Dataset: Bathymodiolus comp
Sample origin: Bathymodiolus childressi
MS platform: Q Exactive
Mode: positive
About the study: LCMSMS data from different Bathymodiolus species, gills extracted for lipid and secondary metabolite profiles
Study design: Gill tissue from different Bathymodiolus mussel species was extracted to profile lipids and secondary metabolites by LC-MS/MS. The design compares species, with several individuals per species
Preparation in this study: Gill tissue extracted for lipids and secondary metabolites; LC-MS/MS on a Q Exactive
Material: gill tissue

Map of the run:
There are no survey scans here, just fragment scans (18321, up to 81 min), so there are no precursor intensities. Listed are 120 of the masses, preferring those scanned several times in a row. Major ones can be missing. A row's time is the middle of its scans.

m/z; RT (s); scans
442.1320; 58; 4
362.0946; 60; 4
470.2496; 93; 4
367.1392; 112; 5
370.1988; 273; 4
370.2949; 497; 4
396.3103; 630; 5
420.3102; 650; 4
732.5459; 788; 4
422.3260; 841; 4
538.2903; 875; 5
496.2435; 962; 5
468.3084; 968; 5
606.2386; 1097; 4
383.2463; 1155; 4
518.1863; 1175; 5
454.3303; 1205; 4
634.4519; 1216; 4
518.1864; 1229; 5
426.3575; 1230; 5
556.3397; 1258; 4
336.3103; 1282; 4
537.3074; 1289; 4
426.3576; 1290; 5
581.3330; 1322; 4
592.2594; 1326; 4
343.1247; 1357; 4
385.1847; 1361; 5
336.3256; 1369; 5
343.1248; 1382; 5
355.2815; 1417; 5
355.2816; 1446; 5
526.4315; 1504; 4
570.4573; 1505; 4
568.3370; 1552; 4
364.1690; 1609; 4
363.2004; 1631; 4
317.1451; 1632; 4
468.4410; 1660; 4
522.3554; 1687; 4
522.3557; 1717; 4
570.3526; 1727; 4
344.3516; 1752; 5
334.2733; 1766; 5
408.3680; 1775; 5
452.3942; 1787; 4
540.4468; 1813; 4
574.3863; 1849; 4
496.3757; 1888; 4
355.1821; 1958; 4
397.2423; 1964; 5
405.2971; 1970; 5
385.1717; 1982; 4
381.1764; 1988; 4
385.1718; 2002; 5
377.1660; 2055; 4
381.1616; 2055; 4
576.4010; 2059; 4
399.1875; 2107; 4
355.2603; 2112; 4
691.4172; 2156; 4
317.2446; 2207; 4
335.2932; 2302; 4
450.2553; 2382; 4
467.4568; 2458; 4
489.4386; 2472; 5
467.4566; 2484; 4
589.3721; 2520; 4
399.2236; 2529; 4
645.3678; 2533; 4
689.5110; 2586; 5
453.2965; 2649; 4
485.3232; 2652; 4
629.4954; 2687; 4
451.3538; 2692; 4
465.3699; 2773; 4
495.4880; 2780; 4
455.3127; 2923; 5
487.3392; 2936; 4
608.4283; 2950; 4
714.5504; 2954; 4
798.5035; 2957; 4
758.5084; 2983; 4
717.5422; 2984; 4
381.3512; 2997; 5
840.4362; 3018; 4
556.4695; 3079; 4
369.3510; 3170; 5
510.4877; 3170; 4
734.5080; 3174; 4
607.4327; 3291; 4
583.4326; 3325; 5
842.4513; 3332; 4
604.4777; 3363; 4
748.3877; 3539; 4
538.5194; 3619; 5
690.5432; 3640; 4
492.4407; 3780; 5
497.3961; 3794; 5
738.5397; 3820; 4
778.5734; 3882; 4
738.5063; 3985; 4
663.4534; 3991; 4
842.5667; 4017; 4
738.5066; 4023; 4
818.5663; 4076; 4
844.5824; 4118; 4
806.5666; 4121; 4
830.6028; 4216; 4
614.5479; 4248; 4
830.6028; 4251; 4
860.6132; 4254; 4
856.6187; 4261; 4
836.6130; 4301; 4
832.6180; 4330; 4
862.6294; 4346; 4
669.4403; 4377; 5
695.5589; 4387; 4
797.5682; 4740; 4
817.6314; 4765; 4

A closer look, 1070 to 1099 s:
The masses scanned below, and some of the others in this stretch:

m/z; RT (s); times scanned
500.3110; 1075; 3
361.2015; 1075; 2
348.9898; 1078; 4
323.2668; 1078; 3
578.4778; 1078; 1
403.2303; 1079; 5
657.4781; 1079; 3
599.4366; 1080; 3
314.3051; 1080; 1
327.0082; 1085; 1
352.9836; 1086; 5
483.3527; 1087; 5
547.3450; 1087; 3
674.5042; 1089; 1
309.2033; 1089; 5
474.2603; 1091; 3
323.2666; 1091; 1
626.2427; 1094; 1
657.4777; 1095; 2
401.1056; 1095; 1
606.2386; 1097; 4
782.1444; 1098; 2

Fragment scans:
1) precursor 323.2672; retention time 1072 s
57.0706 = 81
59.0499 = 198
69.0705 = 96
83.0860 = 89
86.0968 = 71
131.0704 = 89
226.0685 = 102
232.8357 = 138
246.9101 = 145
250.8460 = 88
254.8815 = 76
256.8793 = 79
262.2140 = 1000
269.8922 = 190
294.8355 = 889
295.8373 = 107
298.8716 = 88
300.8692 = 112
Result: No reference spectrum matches. Formula: undetermined. Small ions: 86.0968 C5H12N+, 83.0860 C6H11+, 69.0705 C5H9+, 59.0499 C3H7O+, 57.0706 C4H9+.

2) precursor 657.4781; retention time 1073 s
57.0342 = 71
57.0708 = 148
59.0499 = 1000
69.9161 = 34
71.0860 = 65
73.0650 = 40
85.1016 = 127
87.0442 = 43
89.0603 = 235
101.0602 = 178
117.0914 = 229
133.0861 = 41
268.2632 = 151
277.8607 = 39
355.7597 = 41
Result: Tentatively PPG (11), CC(O)COC(C)COC(C)COC(C)COC(C)COC(C)COC(C)COC(C)COC(C)COC(C)COC(C)CO (C33H68O12, [M+H]+).
Possible structures for C33H68O12 [M+H]+ (probability):
  68% PPG (11), CC(O)COC(C)COC(C)COC(C)COC(C)COC(C)COC(C)COC(C)COC(C)COC(C)COC(C)CO
  32% not listed
Peaks:
  57.0342 C3H5O+
  57.0708 C4H9+
  59.0499 C3H7O+
  71.0860 C5H11+
  73.0650 C4H9O+
  85.1016 C6H13+
  87.0442 C4H7O2+
  89.0603 C4H9O2+
  101.0602 C5H9O2+
  117.0914 C6H13O2+
  133.0861 C6H13O3+

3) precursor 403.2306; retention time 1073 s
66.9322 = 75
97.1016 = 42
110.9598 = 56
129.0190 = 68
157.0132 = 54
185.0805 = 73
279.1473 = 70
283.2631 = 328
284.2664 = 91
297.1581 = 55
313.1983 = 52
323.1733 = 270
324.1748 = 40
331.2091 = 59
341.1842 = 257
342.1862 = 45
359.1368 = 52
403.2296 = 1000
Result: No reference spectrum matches. Formula: undetermined. Small ions: 129.0190 C5H5O4+, 97.1016 C7H13+.

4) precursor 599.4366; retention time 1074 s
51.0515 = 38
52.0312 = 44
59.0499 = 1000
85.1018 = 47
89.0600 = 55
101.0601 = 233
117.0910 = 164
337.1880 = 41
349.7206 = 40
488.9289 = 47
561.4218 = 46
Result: [M+H]+ of C30H62O11; a weak lead is CC(O)COC(C)COC(C)COC(C)COC(C)COCC(C)OCC(C)OCC(C)OCC(C)OCC(C)O or something close to it. Likely class: Organooxygen compounds.
Peaks:
  59.0499 C3H7O+
  85.1018 C6H13+
  89.0600 C4H9O2+
  101.0601 C5H9O2+
  117.0910 C6H13O2+

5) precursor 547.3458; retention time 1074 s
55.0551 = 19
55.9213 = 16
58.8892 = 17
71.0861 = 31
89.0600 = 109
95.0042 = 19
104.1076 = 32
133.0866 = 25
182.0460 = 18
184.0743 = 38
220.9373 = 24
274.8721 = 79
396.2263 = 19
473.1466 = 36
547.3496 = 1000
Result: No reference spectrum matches. Formula: undetermined. Small ions: 133.0866 C6H13O3+, 104.1076 C5H14NO+, 89.0600 C4H9O2+, 71.0861 C5H11+.

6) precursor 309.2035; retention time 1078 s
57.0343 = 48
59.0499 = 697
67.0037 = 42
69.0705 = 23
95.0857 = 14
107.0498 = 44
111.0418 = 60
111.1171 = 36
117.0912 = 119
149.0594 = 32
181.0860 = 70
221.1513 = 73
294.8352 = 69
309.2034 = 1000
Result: Tentatively 2,2,4-Trimethyl-1,3-pentadienol diisobutyrate, CC(C)C(=O)OCC(C)(C)C(OC(=O)C(C)C)C(C)C (C16H30O4, [M+Na]+).
Possible structures for C16H30O4 [M+Na]+ (probability):
  52% 2,2,4-Trimethyl-1,3-pentadienol diisobutyrate, CC(C)C(=O)OCC(C)(C)C(OC(=O)C(C)C)C(C)C
  48% not listed
Peaks:
  57.0343 C3H5O+
  59.0499 C3H7O+
  107.0498 C7H7O+
  111.0418 C4H8NaO2+
  111.1171 C8H15+
  117.0912 C6H13O2+
  221.1513 C12H22NaO2+ (C4H8O2 lost)
  309.2034 precursor

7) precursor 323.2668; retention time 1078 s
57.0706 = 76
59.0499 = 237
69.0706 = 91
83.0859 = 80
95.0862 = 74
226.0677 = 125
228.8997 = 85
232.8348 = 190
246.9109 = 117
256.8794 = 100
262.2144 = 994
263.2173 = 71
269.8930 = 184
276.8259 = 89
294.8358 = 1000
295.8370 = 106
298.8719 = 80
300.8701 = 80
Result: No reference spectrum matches. Formula: undetermined. Small ions: 95.0862 C7H11+, 83.0859 C6H11+, 69.0706 C5H9+.

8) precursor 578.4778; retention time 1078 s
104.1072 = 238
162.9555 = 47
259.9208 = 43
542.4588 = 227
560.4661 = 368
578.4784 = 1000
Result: The ion is C35H64NO5+.
Possible structures for C35H63NO5 [M+H]+ (probability):
  7% 35-Amino-30,31,32,33,34-bacteriohopanepentol, CC(C(O)C(O)C(O)C(O)C(O)CN)C1CCC2(C)C1CCC1(C)C2CCC2C3(C)CCCC(C)(C)C3CCC21C
  3% CC(CC(O)C(O)C(O)C(O)CN)C1CCC2(C)C1CCC1(C)C2CCC2C3(C)CCCC(C)(C)C3CCC21CO (in silico)
  90% not listed
Peaks:
  104.1072 C5H14NO+
  542.4588 C35H60NO3+ (2 H2O lost)
  578.4784 precursor

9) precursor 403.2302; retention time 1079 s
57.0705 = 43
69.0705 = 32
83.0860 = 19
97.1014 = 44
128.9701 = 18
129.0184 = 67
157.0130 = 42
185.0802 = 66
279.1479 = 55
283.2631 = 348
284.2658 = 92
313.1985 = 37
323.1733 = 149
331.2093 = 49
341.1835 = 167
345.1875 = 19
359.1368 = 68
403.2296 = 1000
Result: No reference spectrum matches. Formula: undetermined. Small ions: 97.1014 C7H13+, 83.0860 C6H11+, 69.0705 C5H9+, 57.0705 C4H9+.

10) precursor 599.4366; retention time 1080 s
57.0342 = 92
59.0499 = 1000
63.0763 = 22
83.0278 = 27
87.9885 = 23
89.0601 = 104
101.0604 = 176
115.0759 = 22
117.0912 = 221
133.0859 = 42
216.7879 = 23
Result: [M+H]+ of C30H62O11; a weak lead is CC(O)COC(C)COC(C)COC(C)COC(C)COCC(C)OCC(C)OCC(C)OCC(C)OCC(C)O or something close to it.
Peaks:
  57.0342 C3H5O+
  59.0499 C3H7O+
  89.0601 C4H9O2+
  101.0604 C5H9O2+
  117.0912 C6H13O2+
  133.0859 C6H13O3+

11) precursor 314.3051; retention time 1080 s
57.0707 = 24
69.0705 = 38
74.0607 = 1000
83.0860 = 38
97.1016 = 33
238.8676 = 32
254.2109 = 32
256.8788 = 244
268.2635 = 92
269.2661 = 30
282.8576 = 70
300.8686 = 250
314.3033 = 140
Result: Ion C19H40NO2+, likely [M+H]+ of C19H39NO2; structure open.
Peaks:
  74.0607 C3H8NO+
  268.2635 C17H34NO+ (C2H6O lost)
  314.3033 precursor

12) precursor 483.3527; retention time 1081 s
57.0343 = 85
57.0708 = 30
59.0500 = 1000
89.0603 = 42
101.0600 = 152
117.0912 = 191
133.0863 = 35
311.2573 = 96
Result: Tentatively PPG (8), CC(O)COC(C)COC(C)COC(C)COC(C)COC(C)COC(C)COC(C)CO (C24H50O9, [M+H]+).
Possible structures for C24H50O9 [M+H]+ (probability):
  58% PPG (8), CC(O)COC(C)COC(C)COC(C)COC(C)COC(C)COC(C)COC(C)CO
  42% not listed
Peaks:
  57.0343 C3H5O+
  59.0500 C3H7O+
  89.0603 C4H9O2+
  101.0600 C5H9O2+
  117.0912 C6H13O2+

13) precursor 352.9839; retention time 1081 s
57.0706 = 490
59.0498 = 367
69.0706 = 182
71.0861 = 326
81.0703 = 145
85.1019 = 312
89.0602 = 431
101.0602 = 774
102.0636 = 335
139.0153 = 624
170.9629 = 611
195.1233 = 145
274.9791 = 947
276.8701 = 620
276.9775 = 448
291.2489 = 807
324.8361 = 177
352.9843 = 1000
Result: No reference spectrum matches. Formula: undetermined. Small ions: 101.0602 C5H9O2+, 89.0602 C4H9O2+, 85.1019 C6H13+, 81.0703 C6H9+, 71.0861 C5H11+, 69.0706 C5H9+, 59.0498 C3H7O+, 57.0706 C4H9+.

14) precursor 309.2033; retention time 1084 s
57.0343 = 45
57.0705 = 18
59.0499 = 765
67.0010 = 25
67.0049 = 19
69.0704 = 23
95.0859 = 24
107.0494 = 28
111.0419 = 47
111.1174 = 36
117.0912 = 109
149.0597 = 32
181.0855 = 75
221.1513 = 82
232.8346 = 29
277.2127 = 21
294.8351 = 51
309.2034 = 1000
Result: Tentatively 2,2,4-Trimethyl-1,3-pentadienol diisobutyrate, CC(C)C(=O)OCC(C)(C)C(OC(=O)C(C)C)C(C)C (C16H30O4, [M+Na]+).
Possible structures for C16H30O4 [M+Na]+ (probability):
  52% 2,2,4-Trimethyl-1,3-pentadienol diisobutyrate, CC(C)C(=O)OCC(C)(C)C(OC(=O)C(C)C)C(C)C
  48% not listed
Peaks:
  57.0343 C3H5O+
  59.0499 C3H7O+
  111.0419 C4H8NaO2+
  111.1174 C8H15+
  117.0912 C6H13O2+
  221.1513 C12H22NaO2+ (C4H8O2 lost)
  309.2034 precursor

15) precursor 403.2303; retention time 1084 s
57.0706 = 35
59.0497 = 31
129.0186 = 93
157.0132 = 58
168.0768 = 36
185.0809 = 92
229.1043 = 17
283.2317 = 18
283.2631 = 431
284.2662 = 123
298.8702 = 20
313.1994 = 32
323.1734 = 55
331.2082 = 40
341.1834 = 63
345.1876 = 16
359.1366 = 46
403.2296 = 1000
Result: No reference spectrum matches. Formula: undetermined. Small ions: 168.0768 C7H10N3O2+, 129.0186 C5H5O4+, 59.0497 C3H7O+, 57.0706 C4H9+.

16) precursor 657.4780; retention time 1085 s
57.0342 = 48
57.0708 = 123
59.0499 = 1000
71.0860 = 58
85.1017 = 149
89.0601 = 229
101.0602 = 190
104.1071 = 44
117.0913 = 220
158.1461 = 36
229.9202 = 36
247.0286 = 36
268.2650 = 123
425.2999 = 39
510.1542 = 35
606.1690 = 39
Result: [M+H]+ of C33H68O12, probably PPG (11), CC(O)COC(C)COC(C)COC(C)COC(C)COC(C)COC(C)COC(C)COC(C)COC(C)COC(C)CO. Likely class: Organooxygen compounds.
Possible structures for C33H68O12 [M+H]+ (probability):
  87% PPG (11), CC(O)COC(C)COC(C)COC(C)COC(C)COC(C)COC(C)COC(C)COC(C)COC(C)COC(C)CO
  13% not listed
Peaks:
  57.0342 C3H5O+
  57.0708 C4H9+
  59.0499 C3H7O+
  71.0860 C5H11+
  85.1017 C6H13+
  89.0601 C4H9O2+
  101.0602 C5H9O2+
  117.0913 C6H13O2+

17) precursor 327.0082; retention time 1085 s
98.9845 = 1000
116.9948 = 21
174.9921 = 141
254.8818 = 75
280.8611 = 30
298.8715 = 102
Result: Tentative composition C9H19Cl3O4P+.

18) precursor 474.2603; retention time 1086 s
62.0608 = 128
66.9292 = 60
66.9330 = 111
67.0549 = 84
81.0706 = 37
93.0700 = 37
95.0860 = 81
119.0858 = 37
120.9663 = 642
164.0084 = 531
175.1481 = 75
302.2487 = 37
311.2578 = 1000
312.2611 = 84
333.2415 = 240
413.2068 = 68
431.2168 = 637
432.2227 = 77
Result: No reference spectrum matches. Formula: undetermined. Losses from the precursor: C2H8NO4P to 333.2415. Small ions: 95.0860 C7H11+, 67.0549 C5H7+, 62.0608 C2H8NO+.

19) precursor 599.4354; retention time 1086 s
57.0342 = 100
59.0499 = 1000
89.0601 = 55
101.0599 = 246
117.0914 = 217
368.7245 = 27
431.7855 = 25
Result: [M+H]+ of C30H62O11; a weak lead is CC(O)COC(C)COC(C)COC(C)COC(C)COCC(C)OCC(C)OCC(C)OCC(C)OCC(C)O or something close to it. Likely class: Organooxygen compounds.
Peaks:
  57.0342 C3H5O+
  59.0499 C3H7O+
  89.0601 C4H9O2+
  101.0599 C5H9O2+
  117.0914 C6H13O2+

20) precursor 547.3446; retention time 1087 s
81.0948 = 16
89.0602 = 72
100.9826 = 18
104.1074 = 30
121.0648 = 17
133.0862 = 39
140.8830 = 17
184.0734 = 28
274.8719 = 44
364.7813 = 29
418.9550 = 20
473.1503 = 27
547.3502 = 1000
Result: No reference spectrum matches. Formula: undetermined. Small ions: 133.0862 C6H13O3+, 121.0648 C8H9O+, 104.1074 C5H14NO+, 89.0602 C4H9O2+.

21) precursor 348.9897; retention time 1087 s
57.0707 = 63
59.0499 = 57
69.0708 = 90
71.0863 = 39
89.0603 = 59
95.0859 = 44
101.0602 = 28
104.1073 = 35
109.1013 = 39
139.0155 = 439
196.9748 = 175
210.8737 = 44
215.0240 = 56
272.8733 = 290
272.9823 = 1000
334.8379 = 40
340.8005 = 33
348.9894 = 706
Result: [M+Na]+ of C9H18Cl3O4P; probably Tris(1-chloro-2-propyl)phosphate, CC(CCl)OP(=O)(OC(C)CCl)OC(C)CCl or a near isomer.
Possible structures for C9H18Cl3O4P [M+Na]+ (probability):
  47% Tris(1-chloro-2-propyl)phosphate, CC(CCl)OP(=O)(OC(C)CCl)OC(C)CCl
  9% Tris(3-chloropropyl) phosphate, O=P(OCCCCl)(OCCCCl)OCCCCl
  6% Tris(2-chloropropyl) phosphate, CC(Cl)COP(=O)(OCC(C)Cl)OCC(C)Cl
  5% bis(1-chloropropan-2-yl) 2-chloropropyl phosphate, CC(Cl)COP(=O)(OC(C)CCl)OC(C)CCl
  33% not listed
Peaks:
  57.0707 C4H9+
  59.0499 C3H7O+
  69.0708 C5H9+
  95.0859 C7H11+
  348.9894 precursor

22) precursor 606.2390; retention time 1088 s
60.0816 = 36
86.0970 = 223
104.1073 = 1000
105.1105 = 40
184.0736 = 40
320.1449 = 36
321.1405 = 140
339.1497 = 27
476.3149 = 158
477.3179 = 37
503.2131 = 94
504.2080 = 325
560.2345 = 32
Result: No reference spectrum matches. Formula: undetermined. Small ions: 104.1073 C5H14NO+, 86.0970 C5H12N+.

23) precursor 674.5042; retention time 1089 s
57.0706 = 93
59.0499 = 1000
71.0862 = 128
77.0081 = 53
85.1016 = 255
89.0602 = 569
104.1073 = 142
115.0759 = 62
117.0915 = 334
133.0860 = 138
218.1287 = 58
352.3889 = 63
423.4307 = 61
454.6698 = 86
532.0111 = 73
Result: Ion C33H72NO12+, likely [M+NH4]+ of C33H68O12; structure open.
Peaks:
  57.0706 C4H9+
  59.0499 C3H7O+
  71.0862 C5H11+
  85.1016 C6H13+
  89.0602 C4H9O2+
  115.0759 C6H11O2+
  117.0915 C6H13O2+
  133.0860 C6H13O3+

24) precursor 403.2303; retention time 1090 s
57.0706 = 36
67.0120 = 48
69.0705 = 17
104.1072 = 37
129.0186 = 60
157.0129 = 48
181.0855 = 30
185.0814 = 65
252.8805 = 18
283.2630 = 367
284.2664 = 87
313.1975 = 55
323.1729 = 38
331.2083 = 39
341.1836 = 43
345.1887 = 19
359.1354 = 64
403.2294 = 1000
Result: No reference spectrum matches. Formula: undetermined. Small ions: 129.0186 C5H5O4+, 104.1072 C5H14NO+, 57.0706 C4H9+.

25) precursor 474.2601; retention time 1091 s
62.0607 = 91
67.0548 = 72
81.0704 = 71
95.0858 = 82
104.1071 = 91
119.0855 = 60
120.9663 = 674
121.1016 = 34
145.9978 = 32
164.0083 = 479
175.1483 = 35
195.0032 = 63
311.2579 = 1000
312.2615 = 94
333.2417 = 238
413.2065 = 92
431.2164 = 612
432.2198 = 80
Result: Ion C21H42NNaO7P+, likely [M+Na]+ of C21H42NO7P; structure open. A better scan would help confirm this.
Peaks:
  62.0607 C2H8NO+
  67.0548 C5H7+
  81.0704 C6H9+
  95.0858 C7H11+
  104.1071 C5H14NO+
  119.0855 C9H11+
  164.0083 C2H8NNaO4P+
  195.0032 C3H9NaO6P+
  311.2579 C19H35O3+
  333.2417 C19H34NaO3+
  413.2065 C19H35NaO6P+ (C2H7NO lost)

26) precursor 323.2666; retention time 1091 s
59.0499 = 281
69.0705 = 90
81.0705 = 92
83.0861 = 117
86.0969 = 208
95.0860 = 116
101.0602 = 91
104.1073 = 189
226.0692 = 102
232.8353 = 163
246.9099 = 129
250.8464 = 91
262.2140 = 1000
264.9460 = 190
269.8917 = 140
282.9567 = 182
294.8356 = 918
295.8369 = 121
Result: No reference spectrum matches. Formula: undetermined. Small ions: 104.1073 C5H14NO+, 101.0602 C5H9O2+, 95.0860 C7H11+, 86.0969 C5H12N+, 83.0861 C6H11+, 81.0705 C6H9+, 69.0705 C5H9+.

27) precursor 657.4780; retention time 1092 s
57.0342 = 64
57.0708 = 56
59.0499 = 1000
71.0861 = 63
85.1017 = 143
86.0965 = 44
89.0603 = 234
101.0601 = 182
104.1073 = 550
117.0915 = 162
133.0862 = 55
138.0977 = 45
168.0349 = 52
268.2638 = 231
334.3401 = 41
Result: [M+H]+ of C33H68O12; probably PPG (11), CC(O)COC(C)COC(C)COC(C)COC(C)COC(C)COC(C)COC(C)COC(C)COC(C)COC(C)CO or a near isomer.
Possible structures for C33H68O12 [M+H]+ (probability):
  46% PPG (11), CC(O)COC(C)COC(C)COC(C)COC(C)COC(C)COC(C)COC(C)COC(C)COC(C)COC(C)CO
  54% not listed
Peaks:
  57.0342 C3H5O+
  57.0708 C4H9+
  59.0499 C3H7O+
  71.0861 C5H11+
  85.1017 C6H13+
  89.0603 C4H9O2+
  101.0601 C5H9O2+
  117.0915 C6H13O2+
  133.0862 C6H13O3+

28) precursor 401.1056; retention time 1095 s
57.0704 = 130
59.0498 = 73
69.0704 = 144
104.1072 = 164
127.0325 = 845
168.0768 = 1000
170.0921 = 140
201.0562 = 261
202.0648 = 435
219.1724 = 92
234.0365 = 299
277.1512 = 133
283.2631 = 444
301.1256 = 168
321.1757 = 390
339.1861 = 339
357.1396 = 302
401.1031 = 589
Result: Ion C14H21N6O4S2+, likely [M+H]+ of C14H20N6O4S2; structure open.
Possible structures for C14H20N6O4S2 [M+H]+ (probability):
  26% ovothiol A disulfide, Cn1cnc(SSc2ncn(C)c2CC(N)C(=O)O)c1CC(N)C(=O)O
  15% Cn1cnc(CC(N)C(=O)O)c1SSc1c(CC(N)C(=O)O)ncn1C
  59% not listed
Peaks:
  57.0704 C4H9+
  59.0498 C3H7O+
  69.0704 C5H9+
  104.1072 C5H14NO+
  127.0325 C5H7N2S+
  168.0768 C7H10N3O2+
  170.0921 C7H12N3O2+
  202.0648 C7H12N3O2S+
  234.0365 C7H12N3O2S2+
  401.1031 precursor

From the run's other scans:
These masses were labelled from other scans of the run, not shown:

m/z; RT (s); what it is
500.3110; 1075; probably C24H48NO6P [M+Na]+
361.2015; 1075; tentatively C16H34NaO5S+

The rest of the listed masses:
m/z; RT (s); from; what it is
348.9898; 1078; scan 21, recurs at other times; likely Tris(1-chloro-2-propyl)phosphate or an isomer, C9H18Cl3O4P [M+Na]+, usually a lab contaminant (perhaps background, or a peak's tail)
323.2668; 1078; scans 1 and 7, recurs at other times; unknown (perhaps background, or a peak's tail)
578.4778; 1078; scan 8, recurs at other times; C35H64NO5+ (perhaps background, or a peak's tail)
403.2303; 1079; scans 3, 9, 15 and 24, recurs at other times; unknown (perhaps background, or a peak's tail)
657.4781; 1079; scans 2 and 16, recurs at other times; likely PPG (11), C33H68O12 [M+H]+, usually a lab contaminant (perhaps background, or a peak's tail)
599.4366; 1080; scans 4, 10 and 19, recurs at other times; tentatively CC(O)COC(C)COC(C)COC(C)COC(C)COCC(C)OCC(C)OCC(C)OCC(C)OCC(C)O or an isomer, C30H62O11 [M+H]+, usually a lab contaminant (perhaps background, or a peak's tail)
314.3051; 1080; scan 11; probably C19H39NO2 [M+H]+
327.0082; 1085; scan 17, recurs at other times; tentatively C9H19Cl3O4P+ (perhaps background, or a peak's tail)
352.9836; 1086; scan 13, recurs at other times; unknown (perhaps background, or a peak's tail)
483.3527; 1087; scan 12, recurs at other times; tentatively PPG (8), C24H50O9 [M+H]+, usually a lab contaminant (perhaps background, or a peak's tail)
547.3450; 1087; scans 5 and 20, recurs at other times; unknown (perhaps background, or a peak's tail)
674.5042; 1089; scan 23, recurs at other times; probably C33H68O12 [M+NH4]+ (perhaps background, or a peak's tail)
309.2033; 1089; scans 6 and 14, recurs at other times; tentatively 2,2,4-Trimethyl-1,3-pentadienol diisobutyrate, C16H30O4 [M+Na]+, usually a lab contaminant (perhaps background, or a peak's tail)
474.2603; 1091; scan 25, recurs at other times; probably C21H42NO7P [M+Na]+ (perhaps background, or a peak's tail)
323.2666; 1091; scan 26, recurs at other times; unknown (perhaps background, or a peak's tail)
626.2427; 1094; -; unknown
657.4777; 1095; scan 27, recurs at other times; likely PPG (11) or an isomer, C33H68O12 [M+H]+, usually a lab contaminant (perhaps background, or a peak's tail)
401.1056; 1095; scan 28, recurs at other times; probably C14H20N6O4S2 [M+H]+ (perhaps background, or a peak's tail)
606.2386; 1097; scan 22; unknown
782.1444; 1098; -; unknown